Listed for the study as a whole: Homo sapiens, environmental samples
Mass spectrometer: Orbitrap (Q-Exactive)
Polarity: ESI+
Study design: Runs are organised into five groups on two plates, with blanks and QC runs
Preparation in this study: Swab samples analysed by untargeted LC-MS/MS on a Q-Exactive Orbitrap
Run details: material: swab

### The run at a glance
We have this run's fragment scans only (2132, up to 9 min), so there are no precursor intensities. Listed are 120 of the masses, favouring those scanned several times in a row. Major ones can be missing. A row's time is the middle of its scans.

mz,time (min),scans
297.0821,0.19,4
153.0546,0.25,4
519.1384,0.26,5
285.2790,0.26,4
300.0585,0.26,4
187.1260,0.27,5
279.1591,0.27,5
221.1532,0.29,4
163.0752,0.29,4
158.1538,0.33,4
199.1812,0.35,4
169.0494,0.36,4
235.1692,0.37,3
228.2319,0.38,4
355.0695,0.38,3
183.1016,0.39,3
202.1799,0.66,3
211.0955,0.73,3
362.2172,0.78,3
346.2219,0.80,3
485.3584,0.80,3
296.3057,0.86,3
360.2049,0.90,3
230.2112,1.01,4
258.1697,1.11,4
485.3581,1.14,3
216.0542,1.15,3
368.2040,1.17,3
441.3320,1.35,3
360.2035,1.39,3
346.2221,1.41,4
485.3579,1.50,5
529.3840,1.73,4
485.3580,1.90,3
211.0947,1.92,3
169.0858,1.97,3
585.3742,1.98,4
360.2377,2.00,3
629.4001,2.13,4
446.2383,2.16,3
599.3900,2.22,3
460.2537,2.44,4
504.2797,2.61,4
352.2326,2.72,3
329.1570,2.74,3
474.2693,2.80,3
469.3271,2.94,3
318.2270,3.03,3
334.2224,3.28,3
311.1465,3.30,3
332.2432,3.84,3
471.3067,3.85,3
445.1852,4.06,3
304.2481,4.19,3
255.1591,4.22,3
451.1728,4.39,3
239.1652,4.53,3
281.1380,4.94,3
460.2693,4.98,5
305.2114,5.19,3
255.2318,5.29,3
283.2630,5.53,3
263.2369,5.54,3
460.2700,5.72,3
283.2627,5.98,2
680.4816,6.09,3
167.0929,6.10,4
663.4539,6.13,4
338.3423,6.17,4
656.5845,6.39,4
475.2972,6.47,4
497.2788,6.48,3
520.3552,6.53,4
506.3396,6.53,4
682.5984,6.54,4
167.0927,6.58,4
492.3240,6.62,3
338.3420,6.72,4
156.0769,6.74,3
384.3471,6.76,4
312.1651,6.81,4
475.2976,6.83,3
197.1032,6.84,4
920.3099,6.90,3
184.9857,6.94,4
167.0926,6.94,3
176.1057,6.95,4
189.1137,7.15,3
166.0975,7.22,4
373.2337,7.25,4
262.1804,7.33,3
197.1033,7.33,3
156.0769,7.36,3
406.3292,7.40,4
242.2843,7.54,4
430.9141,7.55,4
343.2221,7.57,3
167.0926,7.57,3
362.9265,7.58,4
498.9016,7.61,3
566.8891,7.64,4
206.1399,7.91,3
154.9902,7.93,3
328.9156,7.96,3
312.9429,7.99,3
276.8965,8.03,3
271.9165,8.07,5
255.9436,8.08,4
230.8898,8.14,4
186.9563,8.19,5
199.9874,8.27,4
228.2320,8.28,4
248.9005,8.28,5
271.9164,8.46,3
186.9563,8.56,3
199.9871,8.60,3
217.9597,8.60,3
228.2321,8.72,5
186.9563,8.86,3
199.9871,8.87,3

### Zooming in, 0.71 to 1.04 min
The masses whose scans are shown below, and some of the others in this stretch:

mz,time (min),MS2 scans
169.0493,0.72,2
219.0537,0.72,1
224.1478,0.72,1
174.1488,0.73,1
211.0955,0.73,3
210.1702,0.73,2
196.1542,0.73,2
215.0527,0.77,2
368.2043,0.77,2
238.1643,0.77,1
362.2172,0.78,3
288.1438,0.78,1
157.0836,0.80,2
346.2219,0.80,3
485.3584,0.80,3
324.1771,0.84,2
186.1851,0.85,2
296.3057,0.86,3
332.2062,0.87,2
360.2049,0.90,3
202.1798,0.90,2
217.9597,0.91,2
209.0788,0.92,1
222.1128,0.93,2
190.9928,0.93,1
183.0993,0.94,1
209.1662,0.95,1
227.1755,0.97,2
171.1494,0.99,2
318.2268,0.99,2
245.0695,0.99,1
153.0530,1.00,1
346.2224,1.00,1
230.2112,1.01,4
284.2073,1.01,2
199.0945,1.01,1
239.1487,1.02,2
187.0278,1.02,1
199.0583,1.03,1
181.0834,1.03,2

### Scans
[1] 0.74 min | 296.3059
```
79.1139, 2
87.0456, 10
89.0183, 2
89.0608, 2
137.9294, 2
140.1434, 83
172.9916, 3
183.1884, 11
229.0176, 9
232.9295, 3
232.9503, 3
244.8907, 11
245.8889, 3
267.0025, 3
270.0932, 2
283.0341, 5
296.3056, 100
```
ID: Ion formula C18H38N3+; adduct and structure open. Confidence 0.98.
Assigned peaks:
  140.1434 C9H18N+
  296.3056 C18H38N3+ precursor

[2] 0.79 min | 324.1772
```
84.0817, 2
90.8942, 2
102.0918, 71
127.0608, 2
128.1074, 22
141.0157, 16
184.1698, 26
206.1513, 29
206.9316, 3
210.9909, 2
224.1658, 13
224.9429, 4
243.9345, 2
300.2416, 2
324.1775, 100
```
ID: [M+Na]+ of C15H27NO5; best candidate, uncertain: CC1(C)CC(OC(=O)CCC(=O)O)CC(C)(C)N1CCO. Confidence 0.52.
Assigned peaks:
  102.0918 C5H12NO+
  128.1074 C7H14NO+
  141.0157 C4H6NaO4+
  184.1698 C11H22NO+
  206.1513 C11H21NNaO+
  224.1658 C13H22NO2+
  324.1775 C15H27NNaO5+ precursor
Chance of each structure for C15H27NO5 [M+Na]+:
  52% CC1(C)CC(OC(=O)CCC(=O)O)CC(C)(C)N1CCO
  48% none of these

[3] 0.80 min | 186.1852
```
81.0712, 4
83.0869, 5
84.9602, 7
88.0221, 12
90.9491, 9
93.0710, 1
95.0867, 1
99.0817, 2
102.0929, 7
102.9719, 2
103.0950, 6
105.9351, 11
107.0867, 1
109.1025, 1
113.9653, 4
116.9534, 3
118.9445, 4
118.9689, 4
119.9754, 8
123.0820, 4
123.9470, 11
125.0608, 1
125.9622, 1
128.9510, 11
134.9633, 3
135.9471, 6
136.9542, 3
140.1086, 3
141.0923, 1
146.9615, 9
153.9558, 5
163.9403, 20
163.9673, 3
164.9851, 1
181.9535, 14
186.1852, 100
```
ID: Likely inorganic or metal-containing ion. Confidence 0.80.

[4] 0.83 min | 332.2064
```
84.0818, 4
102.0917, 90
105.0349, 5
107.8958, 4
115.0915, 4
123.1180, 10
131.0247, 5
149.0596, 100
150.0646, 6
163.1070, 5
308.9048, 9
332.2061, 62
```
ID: Tentative composition C16H30NO6+. This spectrum alone may not be enough to confirm it. Confidence 0.58.
Assigned peaks:
  84.0818 C5H10N+
  102.0917 C5H12NO+
  149.0596 C9H9O2+
  332.2061 C16H30NO6+ precursor

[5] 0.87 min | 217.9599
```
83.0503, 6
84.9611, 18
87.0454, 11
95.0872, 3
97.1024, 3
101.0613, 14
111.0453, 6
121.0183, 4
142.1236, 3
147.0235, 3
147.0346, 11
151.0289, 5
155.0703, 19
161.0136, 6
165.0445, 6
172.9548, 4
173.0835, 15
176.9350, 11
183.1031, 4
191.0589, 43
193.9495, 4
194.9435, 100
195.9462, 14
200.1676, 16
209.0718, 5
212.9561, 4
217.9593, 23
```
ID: Likely inorganic or metal-containing ion. Confidence 0.80.

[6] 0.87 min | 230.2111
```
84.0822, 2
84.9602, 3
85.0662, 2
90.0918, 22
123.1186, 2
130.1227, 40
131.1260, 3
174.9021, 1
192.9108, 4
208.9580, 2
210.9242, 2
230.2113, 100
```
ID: Likely formula C13H27NO2 ([M+H]+, ion C13H28NO2+). This scan alone may not settle the call. Confidence 0.81.
Assigned peaks:
  90.0918 C4H12NO+
  130.1227 C7H16NO+
  230.2113 C13H28NO2+ precursor
Chance of each structure for C13H27NO2 [M+H]+:
  10% 1-(4-hydroxybutyl)-2,2,6,6-tetramethylpiperidin-4-ol, CC1(C)CC(O)CC(C)(C)N1CCCCO
  7% 1-(2-hydroxybutyl)-2,2,6,6-tetramethylpiperidin-4-ol, CCC(O)CN1C(C)(C)CC(O)CC1(C)C
  83% none of these

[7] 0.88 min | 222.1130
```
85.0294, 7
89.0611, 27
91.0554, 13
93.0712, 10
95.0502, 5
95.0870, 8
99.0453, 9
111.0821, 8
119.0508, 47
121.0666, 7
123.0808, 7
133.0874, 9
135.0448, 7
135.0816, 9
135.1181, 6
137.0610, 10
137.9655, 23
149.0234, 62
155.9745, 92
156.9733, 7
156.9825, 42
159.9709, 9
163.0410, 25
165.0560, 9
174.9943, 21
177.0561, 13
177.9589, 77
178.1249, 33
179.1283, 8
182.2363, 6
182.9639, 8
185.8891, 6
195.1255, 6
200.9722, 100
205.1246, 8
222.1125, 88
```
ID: Ion formula C12H16NO3+; adduct and structure open. This scan alone may not settle the call. Some main peaks are unassigned, so the spectrum may be mixed.

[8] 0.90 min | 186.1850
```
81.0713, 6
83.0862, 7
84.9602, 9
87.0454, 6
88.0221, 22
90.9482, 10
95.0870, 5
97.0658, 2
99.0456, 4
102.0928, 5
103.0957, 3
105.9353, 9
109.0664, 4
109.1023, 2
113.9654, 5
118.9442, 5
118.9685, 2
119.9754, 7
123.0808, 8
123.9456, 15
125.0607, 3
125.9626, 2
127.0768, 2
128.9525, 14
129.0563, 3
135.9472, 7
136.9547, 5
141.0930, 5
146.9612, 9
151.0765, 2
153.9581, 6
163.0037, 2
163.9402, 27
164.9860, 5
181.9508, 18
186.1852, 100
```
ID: Likely inorganic or metal-containing ion. Confidence 0.80.

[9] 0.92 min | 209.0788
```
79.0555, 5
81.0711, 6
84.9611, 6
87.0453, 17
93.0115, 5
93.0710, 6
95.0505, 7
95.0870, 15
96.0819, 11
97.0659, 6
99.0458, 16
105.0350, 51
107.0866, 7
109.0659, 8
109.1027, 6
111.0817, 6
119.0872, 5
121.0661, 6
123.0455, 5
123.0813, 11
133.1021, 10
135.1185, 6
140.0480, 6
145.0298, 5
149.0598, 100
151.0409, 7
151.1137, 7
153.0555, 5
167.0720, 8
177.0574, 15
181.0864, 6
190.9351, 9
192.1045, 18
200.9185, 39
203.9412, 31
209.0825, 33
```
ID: Tentative composition C9H14NaO4+. This scan alone may not settle the call.

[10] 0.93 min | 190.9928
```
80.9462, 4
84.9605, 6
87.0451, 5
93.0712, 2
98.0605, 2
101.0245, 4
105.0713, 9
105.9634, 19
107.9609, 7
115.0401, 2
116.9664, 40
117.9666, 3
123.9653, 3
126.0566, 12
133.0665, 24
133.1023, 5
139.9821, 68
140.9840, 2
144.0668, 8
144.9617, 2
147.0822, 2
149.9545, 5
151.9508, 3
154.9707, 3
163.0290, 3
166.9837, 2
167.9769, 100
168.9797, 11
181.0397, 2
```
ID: Likely inorganic or metal-containing ion. Confidence 0.80.

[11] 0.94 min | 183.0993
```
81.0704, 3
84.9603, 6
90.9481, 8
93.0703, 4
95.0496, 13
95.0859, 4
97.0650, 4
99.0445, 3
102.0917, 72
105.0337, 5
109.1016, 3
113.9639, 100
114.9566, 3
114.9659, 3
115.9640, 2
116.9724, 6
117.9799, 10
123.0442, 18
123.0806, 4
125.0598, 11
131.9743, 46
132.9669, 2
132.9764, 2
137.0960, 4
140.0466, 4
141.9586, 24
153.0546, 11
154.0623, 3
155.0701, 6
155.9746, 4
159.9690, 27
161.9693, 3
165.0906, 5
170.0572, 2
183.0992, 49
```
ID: Tentative composition C6H11N6O+. This scan alone may not settle the call. Some main peaks are unassigned, so the spectrum may be mixed.

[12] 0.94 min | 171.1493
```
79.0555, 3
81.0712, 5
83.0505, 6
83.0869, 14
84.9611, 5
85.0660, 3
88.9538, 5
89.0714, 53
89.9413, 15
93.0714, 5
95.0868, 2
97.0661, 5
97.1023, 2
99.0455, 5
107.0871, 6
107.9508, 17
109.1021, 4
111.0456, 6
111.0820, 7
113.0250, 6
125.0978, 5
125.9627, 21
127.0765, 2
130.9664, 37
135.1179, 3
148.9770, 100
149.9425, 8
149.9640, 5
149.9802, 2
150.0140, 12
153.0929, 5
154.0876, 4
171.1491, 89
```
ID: Tentative composition C9H19N2O+. Some main peaks are unassigned, so the spectrum may be mixed.

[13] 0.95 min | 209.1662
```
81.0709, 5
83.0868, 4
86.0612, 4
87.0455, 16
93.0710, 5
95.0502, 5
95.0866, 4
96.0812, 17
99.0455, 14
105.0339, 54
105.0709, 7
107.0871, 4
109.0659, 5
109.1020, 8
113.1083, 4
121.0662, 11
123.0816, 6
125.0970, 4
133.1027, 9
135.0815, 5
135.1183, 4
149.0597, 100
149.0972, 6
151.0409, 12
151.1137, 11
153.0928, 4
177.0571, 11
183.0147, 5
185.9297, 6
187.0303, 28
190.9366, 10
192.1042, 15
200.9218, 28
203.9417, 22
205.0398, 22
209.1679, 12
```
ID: Low-mass fragments fit 149.0972 C10H13O+, 135.0815 C9H11O+, 109.1020 C8H13+, 109.0659 C7H9O+, 105.0709 C8H9+, 96.0812 C6H10N+.

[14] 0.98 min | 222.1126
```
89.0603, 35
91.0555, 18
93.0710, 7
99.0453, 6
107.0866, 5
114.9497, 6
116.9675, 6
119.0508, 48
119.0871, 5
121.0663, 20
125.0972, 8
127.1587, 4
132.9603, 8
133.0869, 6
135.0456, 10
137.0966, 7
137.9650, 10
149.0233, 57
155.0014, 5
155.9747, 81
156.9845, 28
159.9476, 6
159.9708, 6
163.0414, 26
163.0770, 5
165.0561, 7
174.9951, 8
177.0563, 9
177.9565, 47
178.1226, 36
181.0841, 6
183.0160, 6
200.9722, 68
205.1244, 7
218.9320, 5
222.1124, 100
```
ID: Tentative composition C12H16NO3+. Some main peaks are unassigned, so the spectrum may be mixed.

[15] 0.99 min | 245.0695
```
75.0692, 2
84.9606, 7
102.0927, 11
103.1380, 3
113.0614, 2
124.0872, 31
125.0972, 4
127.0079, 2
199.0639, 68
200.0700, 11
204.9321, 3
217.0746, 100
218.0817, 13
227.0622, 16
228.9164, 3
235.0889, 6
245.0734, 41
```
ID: Likely metal adduct ion. Confidence 0.85.

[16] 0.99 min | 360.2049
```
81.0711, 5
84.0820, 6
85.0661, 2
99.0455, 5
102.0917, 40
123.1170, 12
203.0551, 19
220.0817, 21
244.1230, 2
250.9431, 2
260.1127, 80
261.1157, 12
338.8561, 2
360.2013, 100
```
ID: Low-mass fragments fit 102.0917 C5H12NO+.

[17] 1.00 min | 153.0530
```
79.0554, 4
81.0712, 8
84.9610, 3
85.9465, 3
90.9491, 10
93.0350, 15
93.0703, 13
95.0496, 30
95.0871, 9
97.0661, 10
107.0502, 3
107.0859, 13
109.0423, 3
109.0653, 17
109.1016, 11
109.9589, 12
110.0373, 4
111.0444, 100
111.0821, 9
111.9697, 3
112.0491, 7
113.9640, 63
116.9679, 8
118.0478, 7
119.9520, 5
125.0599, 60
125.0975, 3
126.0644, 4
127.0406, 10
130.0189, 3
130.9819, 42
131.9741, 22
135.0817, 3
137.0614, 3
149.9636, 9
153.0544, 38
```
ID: Ion formula C8H9O3+; adduct and structure open. Confidence 0.92.
Assigned peaks:
  95.0496 C6H7O+ (loss of C2H2O2)
  109.0653 C7H9O+ (loss of CO2)
  111.0444 C6H7O2+ (loss of C2H2O)
  125.0599 C7H9O2+ (loss of CO)
  153.0544 C8H9O3+ precursor

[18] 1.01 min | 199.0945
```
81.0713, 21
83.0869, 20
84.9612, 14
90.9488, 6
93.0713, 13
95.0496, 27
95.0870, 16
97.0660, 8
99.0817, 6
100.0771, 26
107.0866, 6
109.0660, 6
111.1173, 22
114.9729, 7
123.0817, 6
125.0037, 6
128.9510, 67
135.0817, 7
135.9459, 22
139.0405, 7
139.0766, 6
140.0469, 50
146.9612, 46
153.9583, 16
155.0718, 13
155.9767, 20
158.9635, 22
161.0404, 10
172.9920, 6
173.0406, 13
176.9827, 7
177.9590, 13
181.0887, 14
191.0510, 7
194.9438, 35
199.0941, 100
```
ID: Tentative composition C8H16NaO4+. Another ion of the same compound would help confirm this. Some main peaks are unassigned, so the spectrum may be mixed.

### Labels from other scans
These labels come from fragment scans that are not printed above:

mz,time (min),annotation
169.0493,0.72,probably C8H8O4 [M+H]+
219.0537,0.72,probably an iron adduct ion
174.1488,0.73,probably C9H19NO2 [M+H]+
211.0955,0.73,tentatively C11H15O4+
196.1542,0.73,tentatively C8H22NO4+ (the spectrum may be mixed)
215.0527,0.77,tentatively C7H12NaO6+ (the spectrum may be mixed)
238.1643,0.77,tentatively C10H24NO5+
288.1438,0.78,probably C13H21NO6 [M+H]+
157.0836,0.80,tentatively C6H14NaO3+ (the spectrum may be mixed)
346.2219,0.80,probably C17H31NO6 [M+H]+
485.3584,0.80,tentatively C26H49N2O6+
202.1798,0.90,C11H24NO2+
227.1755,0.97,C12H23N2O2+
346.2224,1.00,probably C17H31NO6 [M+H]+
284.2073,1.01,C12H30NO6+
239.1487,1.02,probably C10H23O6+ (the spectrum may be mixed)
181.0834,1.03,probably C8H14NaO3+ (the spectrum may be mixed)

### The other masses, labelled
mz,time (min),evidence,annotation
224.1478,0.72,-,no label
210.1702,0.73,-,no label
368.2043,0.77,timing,probably [M+Na]+ of the molecule that gives 346.2219 (C17H31NO6)
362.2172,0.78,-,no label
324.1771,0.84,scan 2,"tentatively CC1(C)CC(OC(=O)CCC(=O)O)CC(C)(C)N1CCO, C15H27NO5 [M+Na]+, usually a lab contaminant"
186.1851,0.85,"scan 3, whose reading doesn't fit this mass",no label
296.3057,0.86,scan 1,C18H38N3+
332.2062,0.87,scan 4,tentatively C16H30NO6+
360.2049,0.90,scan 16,no label
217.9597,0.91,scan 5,probably an inorganic or metal-containing ion
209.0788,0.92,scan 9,tentatively C9H14NaO4+
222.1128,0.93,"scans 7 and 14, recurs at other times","probably C12H16NO3+ (the spectrum may be mixed) (perhaps background, or a peak's tail)"
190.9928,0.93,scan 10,probably an inorganic or metal-containing ion
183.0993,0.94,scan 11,tentatively C6H11N6O+ (the spectrum may be mixed)
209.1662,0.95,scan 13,no label
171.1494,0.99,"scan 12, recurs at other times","tentatively C9H19N2O+ (the spectrum may be mixed) (perhaps background, or a peak's tail)"
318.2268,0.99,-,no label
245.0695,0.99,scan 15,probably a metal adduct ion
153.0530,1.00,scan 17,C8H9O3+
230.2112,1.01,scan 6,probably C13H27NO2 [M+H]+
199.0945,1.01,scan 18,tentatively C8H16NaO4+ (the spectrum may be mixed)
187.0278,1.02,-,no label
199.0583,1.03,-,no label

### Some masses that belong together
- At 0.80 min, 2 masses probably come from one molecule, C17H31NO6: 346.2219 [M+H]+ and 368.2043 [M+Na]+.